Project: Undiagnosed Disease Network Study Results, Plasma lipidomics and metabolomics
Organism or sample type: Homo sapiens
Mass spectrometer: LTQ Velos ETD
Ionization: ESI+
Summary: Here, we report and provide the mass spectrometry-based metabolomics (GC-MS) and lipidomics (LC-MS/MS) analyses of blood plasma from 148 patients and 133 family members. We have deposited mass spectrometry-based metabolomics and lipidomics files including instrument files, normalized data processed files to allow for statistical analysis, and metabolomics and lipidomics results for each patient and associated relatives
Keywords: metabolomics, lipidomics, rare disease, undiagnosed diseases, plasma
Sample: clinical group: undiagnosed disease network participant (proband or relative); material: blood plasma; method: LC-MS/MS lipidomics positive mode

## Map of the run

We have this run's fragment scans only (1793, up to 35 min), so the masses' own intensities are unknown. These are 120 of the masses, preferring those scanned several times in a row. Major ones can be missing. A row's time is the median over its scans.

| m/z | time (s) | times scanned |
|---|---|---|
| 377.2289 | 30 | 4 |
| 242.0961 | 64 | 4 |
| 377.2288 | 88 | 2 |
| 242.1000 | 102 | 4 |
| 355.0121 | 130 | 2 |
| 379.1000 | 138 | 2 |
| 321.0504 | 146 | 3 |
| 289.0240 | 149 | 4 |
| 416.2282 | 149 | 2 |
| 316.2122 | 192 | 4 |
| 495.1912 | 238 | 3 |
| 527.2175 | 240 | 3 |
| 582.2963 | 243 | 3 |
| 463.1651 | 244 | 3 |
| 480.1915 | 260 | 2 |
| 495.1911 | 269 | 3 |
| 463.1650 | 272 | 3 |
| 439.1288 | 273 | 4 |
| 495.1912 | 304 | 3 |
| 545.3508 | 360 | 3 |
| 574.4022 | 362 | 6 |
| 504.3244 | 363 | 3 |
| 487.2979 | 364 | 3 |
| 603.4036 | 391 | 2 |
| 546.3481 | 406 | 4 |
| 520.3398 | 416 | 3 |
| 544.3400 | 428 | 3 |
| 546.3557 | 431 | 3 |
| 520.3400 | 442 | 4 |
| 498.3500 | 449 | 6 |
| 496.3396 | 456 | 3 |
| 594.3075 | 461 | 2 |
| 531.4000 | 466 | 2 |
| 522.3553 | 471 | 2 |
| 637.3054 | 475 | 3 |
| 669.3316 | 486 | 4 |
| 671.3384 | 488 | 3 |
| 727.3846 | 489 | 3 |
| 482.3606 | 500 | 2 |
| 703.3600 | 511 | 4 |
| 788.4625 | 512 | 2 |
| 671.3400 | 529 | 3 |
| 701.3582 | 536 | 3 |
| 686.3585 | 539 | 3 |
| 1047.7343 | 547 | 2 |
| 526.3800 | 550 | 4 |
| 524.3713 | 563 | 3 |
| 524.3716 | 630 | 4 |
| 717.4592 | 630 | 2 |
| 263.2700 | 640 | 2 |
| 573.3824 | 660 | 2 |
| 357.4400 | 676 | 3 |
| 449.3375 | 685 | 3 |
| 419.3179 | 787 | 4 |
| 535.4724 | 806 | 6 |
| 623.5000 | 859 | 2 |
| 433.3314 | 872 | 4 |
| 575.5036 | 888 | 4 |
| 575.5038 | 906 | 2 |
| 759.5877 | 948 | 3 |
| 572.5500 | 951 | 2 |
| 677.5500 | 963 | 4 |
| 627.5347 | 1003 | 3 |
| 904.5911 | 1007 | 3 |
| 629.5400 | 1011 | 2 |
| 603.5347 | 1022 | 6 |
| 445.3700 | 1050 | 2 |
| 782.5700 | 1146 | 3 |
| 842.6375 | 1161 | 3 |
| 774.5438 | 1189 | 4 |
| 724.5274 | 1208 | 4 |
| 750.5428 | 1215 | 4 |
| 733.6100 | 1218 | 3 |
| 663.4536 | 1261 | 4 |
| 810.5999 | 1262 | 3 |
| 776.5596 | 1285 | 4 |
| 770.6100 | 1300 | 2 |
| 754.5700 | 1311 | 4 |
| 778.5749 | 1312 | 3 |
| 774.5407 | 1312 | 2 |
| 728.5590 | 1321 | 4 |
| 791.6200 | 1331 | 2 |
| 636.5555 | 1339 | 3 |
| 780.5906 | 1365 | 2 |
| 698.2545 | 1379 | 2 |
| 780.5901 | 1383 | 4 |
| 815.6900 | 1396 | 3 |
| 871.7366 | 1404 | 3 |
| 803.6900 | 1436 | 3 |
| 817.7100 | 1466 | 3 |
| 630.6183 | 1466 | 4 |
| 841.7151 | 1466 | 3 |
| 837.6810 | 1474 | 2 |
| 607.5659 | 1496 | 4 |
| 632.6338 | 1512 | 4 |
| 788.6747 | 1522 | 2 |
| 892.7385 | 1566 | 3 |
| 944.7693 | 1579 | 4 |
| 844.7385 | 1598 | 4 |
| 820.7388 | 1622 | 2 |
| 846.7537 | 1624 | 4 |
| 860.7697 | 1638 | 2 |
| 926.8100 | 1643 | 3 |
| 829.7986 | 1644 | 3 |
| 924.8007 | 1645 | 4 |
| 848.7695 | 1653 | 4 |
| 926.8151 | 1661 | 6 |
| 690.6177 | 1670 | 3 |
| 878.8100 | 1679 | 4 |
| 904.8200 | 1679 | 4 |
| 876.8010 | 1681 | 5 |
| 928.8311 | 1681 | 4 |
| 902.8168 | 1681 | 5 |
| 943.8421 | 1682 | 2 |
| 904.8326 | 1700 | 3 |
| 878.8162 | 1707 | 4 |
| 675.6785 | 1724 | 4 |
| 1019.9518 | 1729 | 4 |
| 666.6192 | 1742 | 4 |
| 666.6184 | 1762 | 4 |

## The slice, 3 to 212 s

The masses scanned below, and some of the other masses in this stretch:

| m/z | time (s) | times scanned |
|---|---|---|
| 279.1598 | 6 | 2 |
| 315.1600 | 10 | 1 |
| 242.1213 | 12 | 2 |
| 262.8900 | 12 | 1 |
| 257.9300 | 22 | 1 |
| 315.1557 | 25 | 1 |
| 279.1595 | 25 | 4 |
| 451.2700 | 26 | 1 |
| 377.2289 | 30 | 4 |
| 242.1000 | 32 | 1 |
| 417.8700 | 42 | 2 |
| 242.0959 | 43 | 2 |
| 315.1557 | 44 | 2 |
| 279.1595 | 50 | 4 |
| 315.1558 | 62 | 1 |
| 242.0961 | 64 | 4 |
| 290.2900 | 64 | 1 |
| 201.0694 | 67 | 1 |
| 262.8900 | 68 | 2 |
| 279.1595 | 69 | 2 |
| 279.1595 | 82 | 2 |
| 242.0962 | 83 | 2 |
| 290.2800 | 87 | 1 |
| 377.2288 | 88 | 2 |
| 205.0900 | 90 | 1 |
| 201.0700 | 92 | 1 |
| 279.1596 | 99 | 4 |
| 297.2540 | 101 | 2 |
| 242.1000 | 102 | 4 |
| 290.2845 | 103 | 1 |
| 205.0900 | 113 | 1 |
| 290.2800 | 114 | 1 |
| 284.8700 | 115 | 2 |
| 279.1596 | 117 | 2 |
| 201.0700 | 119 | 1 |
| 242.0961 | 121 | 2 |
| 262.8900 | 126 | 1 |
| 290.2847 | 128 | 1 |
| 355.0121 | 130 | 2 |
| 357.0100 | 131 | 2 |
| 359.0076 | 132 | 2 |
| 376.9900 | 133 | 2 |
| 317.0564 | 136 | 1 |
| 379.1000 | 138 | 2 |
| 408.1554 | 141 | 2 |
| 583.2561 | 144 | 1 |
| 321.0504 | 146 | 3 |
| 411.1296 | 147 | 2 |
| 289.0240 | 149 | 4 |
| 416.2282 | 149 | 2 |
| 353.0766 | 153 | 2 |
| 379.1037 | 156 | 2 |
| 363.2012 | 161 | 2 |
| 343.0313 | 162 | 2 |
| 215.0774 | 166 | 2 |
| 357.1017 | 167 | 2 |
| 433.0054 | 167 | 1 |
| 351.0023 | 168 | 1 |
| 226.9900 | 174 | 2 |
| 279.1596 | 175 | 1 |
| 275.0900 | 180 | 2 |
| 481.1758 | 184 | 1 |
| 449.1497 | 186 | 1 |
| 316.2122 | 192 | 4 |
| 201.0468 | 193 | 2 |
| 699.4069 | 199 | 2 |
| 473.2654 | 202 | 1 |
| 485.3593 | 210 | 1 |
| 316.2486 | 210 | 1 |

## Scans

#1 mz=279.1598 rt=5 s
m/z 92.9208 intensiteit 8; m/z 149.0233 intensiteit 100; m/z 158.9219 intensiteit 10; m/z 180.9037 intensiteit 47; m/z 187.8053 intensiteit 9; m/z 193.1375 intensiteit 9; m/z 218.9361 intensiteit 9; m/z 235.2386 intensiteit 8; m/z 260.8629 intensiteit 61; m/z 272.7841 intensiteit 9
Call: Composition C16H23O4+; not identified further. A better scan would help confirm this.

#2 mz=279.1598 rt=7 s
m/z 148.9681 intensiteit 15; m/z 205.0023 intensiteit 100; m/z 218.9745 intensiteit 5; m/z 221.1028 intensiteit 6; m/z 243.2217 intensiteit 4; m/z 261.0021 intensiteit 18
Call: Tentative composition C16H23O4+. A better scan would help confirm this. Some main peaks are unassigned, so the spectrum may be mixed.

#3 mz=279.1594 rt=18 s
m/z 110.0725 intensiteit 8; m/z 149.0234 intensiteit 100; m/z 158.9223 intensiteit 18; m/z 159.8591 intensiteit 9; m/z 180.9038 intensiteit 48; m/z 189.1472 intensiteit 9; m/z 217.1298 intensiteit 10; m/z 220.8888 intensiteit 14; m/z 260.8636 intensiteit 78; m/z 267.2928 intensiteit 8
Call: Composition C16H23O4+; not identified further. A better scan would help confirm this.

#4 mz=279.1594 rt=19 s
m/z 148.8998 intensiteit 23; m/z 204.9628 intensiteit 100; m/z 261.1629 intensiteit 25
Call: Composition C16H23O4+; not identified further. A better scan would help confirm this. Some main peaks are unassigned, so the spectrum may be mixed.

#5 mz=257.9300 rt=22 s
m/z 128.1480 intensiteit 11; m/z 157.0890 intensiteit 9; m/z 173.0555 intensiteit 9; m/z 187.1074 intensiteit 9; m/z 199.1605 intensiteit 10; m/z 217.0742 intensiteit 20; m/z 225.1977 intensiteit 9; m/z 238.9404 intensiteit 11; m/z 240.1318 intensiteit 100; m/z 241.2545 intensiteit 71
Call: Not annotated.

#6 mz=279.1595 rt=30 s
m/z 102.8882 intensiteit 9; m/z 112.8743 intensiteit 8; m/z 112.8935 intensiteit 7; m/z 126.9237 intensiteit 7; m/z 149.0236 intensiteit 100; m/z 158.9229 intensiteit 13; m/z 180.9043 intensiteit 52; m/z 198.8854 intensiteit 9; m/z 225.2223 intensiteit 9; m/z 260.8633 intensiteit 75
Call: Tentative composition C16H23O4+. A better scan would help confirm this.

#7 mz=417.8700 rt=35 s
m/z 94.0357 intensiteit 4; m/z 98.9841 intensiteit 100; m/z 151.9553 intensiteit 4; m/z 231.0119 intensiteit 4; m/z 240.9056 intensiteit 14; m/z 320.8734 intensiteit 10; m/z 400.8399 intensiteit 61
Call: Likely inorganic or metal-containing ion.

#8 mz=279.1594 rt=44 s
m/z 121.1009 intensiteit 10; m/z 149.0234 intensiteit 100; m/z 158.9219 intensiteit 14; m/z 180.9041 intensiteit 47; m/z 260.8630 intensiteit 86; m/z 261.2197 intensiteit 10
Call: Likely formula C16H22O4 ([M+H]+, ion C16H23O4+).

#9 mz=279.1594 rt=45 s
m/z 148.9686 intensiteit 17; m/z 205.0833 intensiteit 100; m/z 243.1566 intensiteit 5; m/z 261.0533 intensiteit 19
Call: Tentative composition C16H23O4+. A better scan would help confirm this. Some main peaks are unassigned, so the spectrum may be mixed.

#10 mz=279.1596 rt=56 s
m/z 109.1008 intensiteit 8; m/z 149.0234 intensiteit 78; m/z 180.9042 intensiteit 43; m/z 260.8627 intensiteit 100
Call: Composition C16H23O4+; not identified further. A better scan would help confirm this.

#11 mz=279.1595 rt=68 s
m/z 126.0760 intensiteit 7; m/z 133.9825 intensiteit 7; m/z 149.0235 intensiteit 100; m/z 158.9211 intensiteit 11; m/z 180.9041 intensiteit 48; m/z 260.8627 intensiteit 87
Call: Composition C16H23O4+; not identified further. A better scan would help confirm this.

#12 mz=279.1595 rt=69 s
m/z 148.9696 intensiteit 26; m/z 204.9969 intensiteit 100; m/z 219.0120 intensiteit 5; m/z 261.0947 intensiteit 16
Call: Composition C16H23O4+; not identified further. A better scan would help confirm this. Some main peaks are unassigned, so the spectrum may be mixed.

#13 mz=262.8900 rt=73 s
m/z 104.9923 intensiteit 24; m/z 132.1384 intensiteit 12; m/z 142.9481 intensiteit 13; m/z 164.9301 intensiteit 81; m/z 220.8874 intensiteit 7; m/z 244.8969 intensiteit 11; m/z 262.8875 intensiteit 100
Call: Likely inorganic or metal-containing ion.

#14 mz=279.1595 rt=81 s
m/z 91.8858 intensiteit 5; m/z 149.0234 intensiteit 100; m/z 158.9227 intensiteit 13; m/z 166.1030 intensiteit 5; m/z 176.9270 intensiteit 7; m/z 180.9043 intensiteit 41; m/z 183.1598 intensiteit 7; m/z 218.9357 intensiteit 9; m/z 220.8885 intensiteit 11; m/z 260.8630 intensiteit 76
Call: Composition C16H23O4+; not identified further. A better scan would help confirm this.

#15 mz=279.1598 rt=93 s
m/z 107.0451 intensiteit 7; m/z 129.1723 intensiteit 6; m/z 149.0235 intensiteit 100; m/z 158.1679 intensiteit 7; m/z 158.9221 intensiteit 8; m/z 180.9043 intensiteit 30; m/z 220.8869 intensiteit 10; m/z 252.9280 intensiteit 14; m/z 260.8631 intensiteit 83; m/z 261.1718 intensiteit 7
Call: Composition C16H23O4+; not identified further. A better scan would help confirm this.

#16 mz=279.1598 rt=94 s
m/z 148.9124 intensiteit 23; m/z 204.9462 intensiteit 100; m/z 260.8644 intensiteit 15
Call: Tentative composition C16H23O4+. A better scan would help confirm this. Some main peaks are unassigned, so the spectrum may be mixed.

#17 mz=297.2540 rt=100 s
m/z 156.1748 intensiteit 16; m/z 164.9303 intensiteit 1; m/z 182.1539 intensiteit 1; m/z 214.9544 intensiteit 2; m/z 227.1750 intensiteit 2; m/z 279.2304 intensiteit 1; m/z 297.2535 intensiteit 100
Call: Likely formula C17H32N2O2 ([M+H]+, ion C17H33N2O2+).
Assigned peaks: m/z 156.1748 C10H22N+ | m/z 182.1539 C11H20NO+ | m/z 227.1750 C12H23N2O2+ (C5H10 lost) | m/z 297.2535 precursor

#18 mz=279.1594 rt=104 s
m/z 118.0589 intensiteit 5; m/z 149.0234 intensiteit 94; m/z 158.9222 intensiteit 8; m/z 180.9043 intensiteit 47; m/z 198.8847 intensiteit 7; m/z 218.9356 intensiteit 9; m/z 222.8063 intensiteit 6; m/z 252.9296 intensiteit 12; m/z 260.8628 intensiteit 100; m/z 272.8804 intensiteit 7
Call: Composition C16H23O4+; not identified further. A better scan would help confirm this.

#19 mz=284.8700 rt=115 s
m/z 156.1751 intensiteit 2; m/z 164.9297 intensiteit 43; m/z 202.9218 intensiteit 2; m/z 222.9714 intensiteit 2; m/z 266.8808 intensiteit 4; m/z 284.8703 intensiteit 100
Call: Likely inorganic or metal-containing ion.

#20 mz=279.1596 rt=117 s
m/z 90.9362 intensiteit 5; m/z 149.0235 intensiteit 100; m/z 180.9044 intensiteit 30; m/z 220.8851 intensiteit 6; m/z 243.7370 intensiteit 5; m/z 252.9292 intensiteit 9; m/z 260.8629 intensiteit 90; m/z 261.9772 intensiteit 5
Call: Composition C16H23O4+; not identified further. A better scan would help confirm this.

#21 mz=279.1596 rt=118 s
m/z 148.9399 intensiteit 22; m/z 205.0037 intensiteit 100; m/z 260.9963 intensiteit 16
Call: Tentative composition C16H23O4+. A better scan would help confirm this. Some main peaks are unassigned, so the spectrum may be mixed.

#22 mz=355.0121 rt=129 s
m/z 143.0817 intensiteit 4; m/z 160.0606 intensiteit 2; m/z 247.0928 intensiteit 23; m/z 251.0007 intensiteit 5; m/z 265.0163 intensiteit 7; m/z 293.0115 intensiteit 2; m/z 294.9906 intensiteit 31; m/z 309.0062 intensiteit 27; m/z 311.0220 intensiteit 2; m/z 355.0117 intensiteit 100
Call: Neutral losses: CH2O2 to 309.0062, C2H4O2 to 294.9906. Fragments with one fitting formula: 143.0817 C6H11N2O2+.

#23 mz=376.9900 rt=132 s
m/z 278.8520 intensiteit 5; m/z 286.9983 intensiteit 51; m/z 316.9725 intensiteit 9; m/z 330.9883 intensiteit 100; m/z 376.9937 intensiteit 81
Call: Tentative composition C12H13N2O6S3+.
Assigned peaks: m/z 286.9983 C10H11N2O2S3+ (C2H2O4 lost) | m/z 316.9725 C10H9N2O4S3+ (C2H4O2 lost) | m/z 330.9883 C11H11N2O4S3+ (CH2O2 lost) | m/z 376.9937 precursor

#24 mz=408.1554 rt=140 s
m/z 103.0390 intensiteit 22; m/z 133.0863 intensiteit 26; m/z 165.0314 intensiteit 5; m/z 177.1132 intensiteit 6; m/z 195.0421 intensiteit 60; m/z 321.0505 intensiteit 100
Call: Fragments with one fitting formula: 133.0863 C6H13O3+, 103.0390 C4H7O3+. Often a marker: 133.0863 (polyethylene glycol unit); isomers are possible.

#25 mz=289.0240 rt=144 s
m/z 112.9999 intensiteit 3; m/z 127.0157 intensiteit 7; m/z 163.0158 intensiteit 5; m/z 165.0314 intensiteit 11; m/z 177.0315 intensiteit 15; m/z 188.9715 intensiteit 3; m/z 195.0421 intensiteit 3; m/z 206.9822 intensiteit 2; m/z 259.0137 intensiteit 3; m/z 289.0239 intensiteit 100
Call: [M+H]+ of C7H14O8P2, probably COP1(=O)OCC2(CO1)COP(=O)(OC)OC2.
Assigned peaks: m/z 112.9999 CH6O4P+ | m/z 127.0157 C2H8O4P+ | m/z 163.0158 C5H8O4P+ | m/z 165.0314 C5H10O4P+ | m/z 177.0315 C6H10O4P+ | m/z 188.9715 C2H7O6P2+ | m/z 195.0421 C6H12O5P+ (CH3O3P lost) | m/z 206.9822 C2H9O7P2+ (C5H6O lost) | m/z 259.0137 C6H13O7P2+ (CH2O lost) | m/z 289.0239 precursor
Chance of each structure for C7H14O8P2 [M+H]+: 78% COP1(=O)OCC2(CO1)COP(=O)(OC)OC2 | 22% none of these

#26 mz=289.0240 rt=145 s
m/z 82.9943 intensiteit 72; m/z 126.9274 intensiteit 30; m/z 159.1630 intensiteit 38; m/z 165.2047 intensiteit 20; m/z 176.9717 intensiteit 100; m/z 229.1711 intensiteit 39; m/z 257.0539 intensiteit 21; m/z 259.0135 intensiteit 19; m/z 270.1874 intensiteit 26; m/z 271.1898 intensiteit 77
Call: Composition C7H15O8P2+; not identified further. A better scan would help confirm this. Some main peaks are unassigned, so the spectrum may be mixed.

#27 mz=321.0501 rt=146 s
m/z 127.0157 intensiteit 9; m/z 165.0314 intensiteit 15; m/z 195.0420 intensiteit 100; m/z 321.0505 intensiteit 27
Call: Tentative formulas, best first: C8H19O9P2+, score 0.64; C14H15ClNaO5+, score 0.14. The first would be C8H18O9P2 as [M+H]+. Under C8H19O9P2+: assigned product ions: 195.0420 C6H12O5P+, 165.0314 C5H10O4P+, 127.0157 C2H8O4P+.

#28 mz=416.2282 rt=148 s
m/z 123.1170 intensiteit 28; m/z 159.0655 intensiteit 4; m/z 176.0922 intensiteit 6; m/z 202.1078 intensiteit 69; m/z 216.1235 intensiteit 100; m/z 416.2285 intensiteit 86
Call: Tentative composition C20H34NO8+.
Assigned peaks: m/z 123.1170 C9H15+ | m/z 159.0655 C7H11O4+ | m/z 176.0922 C7H14NO4+ | m/z 202.1078 C9H16NO4+ | m/z 216.1235 C10H18NO4+ | m/z 416.2285 precursor

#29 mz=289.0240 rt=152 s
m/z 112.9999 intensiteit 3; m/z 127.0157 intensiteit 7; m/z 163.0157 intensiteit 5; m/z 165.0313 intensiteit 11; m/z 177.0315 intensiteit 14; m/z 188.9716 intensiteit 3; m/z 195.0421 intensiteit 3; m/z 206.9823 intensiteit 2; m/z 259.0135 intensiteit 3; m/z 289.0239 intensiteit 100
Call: [M+H]+ of C7H14O8P2, probably COP1(=O)OCC2(CO1)COP(=O)(OC)OC2.
Assigned peaks: m/z 112.9999 CH6O4P+ | m/z 127.0157 C2H8O4P+ | m/z 163.0157 C5H8O4P+ | m/z 165.0313 C5H10O4P+ | m/z 177.0315 C6H10O4P+ | m/z 188.9716 C2H7O6P2+ | m/z 195.0421 C6H12O5P+ (CH3O3P lost) | m/z 206.9823 C2H9O7P2+ (C5H6O lost) | m/z 259.0135 C6H13O7P2+ (CH2O lost) | m/z 289.0239 precursor
Chance of each structure for C7H14O8P2 [M+H]+: 78% COP1(=O)OCC2(CO1)COP(=O)(OC)OC2 | 22% none of these

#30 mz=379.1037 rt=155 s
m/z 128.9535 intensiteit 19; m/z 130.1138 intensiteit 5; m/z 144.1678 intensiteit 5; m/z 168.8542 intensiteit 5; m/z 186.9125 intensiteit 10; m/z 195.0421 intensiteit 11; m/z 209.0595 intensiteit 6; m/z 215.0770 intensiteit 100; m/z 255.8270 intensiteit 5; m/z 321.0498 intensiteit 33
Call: Tentative formulas, best first: C19H15N4O5+, score 0.22.

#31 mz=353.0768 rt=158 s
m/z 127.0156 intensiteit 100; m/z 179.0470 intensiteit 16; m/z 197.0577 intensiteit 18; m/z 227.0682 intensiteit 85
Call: Likely formula C9H22O10P2 ([M+H]+, ion C9H23O10P2+).
Assigned peaks: m/z 127.0156 C2H8O4P+ | m/z 179.0470 C6H12O4P+ | m/z 197.0577 C6H14O5P+ | m/z 227.0682 C7H16O6P+
Chance of each structure for C9H22O10P2 [M+H]+: 18% COP(=O)(OC)OCC(CO)(CO)COP(=O)(OC)OC (in silico) | 82% none of these

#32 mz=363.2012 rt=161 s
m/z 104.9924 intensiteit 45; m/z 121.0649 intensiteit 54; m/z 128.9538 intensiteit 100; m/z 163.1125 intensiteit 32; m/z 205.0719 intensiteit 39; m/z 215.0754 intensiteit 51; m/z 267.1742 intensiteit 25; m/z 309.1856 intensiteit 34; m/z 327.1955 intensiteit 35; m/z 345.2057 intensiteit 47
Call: Fragments with one fitting formula: 163.1125 C11H15O+, 121.0649 C8H9O+.

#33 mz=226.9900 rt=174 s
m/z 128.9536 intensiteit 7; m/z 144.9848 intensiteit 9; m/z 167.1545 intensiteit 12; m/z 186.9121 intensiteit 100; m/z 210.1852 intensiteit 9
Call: Likely inorganic or metal-containing ion.

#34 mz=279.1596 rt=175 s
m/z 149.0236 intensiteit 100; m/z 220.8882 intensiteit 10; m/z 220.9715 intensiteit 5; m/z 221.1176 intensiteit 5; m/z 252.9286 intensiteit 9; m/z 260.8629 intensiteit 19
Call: Likely formula C16H22O4 ([M+H]+, ion C16H23O4+). Likely class: Benzene and substituted derivatives.
Assigned peaks: m/z 149.0236 C8H5O3+ | m/z 221.1176 C13H17O3+ (C3H6O lost)
Chance of each structure for C16H22O4 [M+H]+: 14% Dibutyl phthalate, CCCCOC(=O)c1ccccc1C(=O)OCCCC | 4% Diisobutyl phthalate, CC(C)COC(=O)c1ccccc1C(=O)OCC(C)C | 82% none of these

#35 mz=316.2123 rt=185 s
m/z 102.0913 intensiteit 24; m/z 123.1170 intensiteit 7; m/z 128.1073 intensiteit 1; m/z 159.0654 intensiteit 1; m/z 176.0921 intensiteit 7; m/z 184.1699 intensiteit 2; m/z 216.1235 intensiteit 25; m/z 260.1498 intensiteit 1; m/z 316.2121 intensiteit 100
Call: Tentatively COC(=O)CCC(=O)OCCN1C(C)(C)CC(O)CC1(C)C (C16H29NO5, [M+H]+). Likely class: Fatty Acyls.
Assigned peaks: m/z 102.0913 C5H12NO+ | m/z 123.1170 C9H15+ | m/z 128.1073 C7H14NO+ | m/z 159.0654 C7H11O4+ | m/z 176.0921 C7H14NO4+ | m/z 184.1699 C11H22NO+ | m/z 216.1235 C10H18NO4+ | m/z 260.1498 C12H22NO5+ (C4H8 lost) | m/z 316.2121 precursor
Chance of each structure for C16H29NO5 [M+H]+: 61% COC(=O)CCC(=O)OCCN1C(C)(C)CC(O)CC1(C)C | 7% C=C(CC(=O)OC)OOCCN1C(C)(C)CC(O)CC1(C)C | 5% COC(=O)CCC(=O)OCCN1C(C)(C)CCC(O)C1(C)C | 27% none of these

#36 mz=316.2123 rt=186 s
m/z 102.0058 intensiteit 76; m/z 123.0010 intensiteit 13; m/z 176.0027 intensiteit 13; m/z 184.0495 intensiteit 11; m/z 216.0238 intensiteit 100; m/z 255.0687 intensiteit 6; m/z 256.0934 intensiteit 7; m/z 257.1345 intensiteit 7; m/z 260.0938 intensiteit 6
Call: Composition C16H30NO5+; not identified further. A better scan would help confirm this. Some main peaks are unassigned, so the spectrum may be mixed.

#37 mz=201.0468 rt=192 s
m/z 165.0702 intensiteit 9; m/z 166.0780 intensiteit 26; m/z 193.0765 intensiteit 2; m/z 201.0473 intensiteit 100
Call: Composition C13H10Cl+; not identified further. Likely class: Benzene and substituted derivatives.
Assigned peaks: m/z 165.0702 C13H9+ (HCl lost) | m/z 166.0780 C13H10+• | m/z 201.0473 precursor

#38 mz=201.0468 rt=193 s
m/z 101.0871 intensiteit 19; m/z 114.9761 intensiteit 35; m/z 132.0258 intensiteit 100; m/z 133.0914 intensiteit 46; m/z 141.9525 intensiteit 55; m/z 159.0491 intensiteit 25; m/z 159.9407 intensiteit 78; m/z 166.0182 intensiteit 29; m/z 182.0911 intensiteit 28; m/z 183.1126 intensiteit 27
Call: Composition C13H10Cl+; not identified further. A better scan would help confirm this. Some main peaks are unassigned, so the spectrum may be mixed.

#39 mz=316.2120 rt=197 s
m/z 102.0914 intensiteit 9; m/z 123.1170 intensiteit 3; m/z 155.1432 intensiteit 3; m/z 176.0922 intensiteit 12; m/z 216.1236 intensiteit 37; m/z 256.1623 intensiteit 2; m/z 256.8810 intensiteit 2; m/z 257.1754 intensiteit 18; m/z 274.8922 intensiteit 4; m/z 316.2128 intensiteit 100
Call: Likely formula C16H29NO5 ([M+H]+, ion C16H30NO5+).
Assigned peaks: m/z 102.0914 C5H12NO+ | m/z 123.1170 C9H15+ | m/z 155.1432 C10H19O+ | m/z 176.0922 C7H14NO4+ | m/z 216.1236 C10H18NO4+ | m/z 257.1754 C14H25O4+ (C2H5NO lost) | m/z 316.2128 precursor
Chance of each structure for C16H29NO5 [M+H]+: 37% COC(=O)CCC(=O)OCCN1C(C)(C)CC(O)CC1(C)C | 17% C=C(CC(=O)OC)OOCCN1C(C)(C)CC(O)CC1(C)C | 46% none of these

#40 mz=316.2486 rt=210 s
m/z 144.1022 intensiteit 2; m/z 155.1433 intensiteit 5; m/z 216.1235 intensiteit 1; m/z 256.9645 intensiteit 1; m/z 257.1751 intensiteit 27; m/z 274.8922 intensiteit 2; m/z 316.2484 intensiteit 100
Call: Composition C17H34NO4+; not identified further. Likely class: Fatty Acyls.
Assigned peaks: m/z 144.1022 C7H14NO2+ | m/z 155.1433 C10H19O+ | m/z 216.1235 C10H18NO4+ | m/z 257.1751 C14H25O4+ (C3H9N lost) | m/z 316.2484 precursor

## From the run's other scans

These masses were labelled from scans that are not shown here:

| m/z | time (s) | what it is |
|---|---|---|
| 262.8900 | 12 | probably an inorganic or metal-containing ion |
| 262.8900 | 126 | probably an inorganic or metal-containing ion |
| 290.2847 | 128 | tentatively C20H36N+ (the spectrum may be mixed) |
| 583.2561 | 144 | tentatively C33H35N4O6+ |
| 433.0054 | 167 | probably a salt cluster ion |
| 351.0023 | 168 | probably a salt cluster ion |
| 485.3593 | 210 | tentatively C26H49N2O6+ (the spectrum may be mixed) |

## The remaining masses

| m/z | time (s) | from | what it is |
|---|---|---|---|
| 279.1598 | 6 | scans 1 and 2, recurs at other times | probably C16H23O4+ (perhaps background, or a peak's tail) |
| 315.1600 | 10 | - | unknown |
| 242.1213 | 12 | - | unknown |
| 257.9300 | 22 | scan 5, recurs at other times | unknown (perhaps background, or a peak's tail) |
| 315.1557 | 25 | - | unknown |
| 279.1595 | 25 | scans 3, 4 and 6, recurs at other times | probably C16H23O4+ (perhaps background, or a peak's tail) |
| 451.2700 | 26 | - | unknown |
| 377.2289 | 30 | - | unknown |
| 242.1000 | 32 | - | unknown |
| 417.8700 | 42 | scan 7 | probably an inorganic or metal-containing ion |
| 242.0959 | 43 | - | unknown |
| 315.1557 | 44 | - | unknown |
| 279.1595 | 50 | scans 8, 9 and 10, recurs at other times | probably C16H22O4 [M+H]+ (perhaps background, or a peak's tail) |
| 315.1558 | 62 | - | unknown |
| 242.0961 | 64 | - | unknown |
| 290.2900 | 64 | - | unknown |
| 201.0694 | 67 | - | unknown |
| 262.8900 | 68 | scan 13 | probably an inorganic or metal-containing ion |
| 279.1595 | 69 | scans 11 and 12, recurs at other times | probably C16H23O4+ (perhaps background, or a peak's tail) |
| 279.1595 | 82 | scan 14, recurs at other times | probably C16H23O4+ (perhaps background, or a peak's tail) |
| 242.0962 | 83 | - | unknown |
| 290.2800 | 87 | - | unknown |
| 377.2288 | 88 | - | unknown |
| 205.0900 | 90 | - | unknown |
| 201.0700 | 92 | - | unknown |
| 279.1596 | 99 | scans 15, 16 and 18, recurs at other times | probably C16H23O4+ (perhaps background, or a peak's tail) |
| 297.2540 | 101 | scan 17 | probably C17H32N2O2 [M+H]+ |
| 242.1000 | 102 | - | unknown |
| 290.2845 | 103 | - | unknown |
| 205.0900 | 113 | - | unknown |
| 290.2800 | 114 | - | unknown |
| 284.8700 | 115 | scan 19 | probably an inorganic or metal-containing ion |
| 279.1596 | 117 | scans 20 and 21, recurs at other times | probably C16H23O4+ (perhaps background, or a peak's tail) |
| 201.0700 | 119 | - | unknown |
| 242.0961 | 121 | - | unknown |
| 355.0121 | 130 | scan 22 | unknown |
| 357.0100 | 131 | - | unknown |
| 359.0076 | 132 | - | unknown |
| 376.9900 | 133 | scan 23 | tentatively C12H13N2O6S3+ |
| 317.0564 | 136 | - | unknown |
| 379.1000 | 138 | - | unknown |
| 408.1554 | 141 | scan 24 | unknown |
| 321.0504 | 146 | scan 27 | unknown |
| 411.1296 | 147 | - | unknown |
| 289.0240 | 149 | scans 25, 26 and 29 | likely COP1(=O)OCC2(CO1)COP(=O)(OC)OC2, C7H14O8P2 [M+H]+, usually a lab contaminant |
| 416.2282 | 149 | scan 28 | tentatively C20H34NO8+ |
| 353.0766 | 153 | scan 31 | probably C9H22O10P2 [M+H]+ |
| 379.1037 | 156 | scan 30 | unknown |
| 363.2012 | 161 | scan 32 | unknown |
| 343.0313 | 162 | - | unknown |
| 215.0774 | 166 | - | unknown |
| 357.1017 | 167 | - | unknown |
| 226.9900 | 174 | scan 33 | probably an inorganic or metal-containing ion |
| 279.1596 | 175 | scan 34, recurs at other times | probably C16H22O4 [M+H]+ (perhaps background, or a peak's tail) |
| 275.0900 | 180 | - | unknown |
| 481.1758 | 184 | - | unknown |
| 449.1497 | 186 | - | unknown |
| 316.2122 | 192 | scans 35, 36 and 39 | tentatively COC(=O)CCC(=O)OCCN1C(C)(C)CC(O)CC1(C)C, C16H29NO5 [M+H]+, usually a lab contaminant |
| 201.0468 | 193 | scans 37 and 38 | C13H10Cl+ |
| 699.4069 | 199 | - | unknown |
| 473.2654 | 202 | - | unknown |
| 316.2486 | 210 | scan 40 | C17H34NO4+ |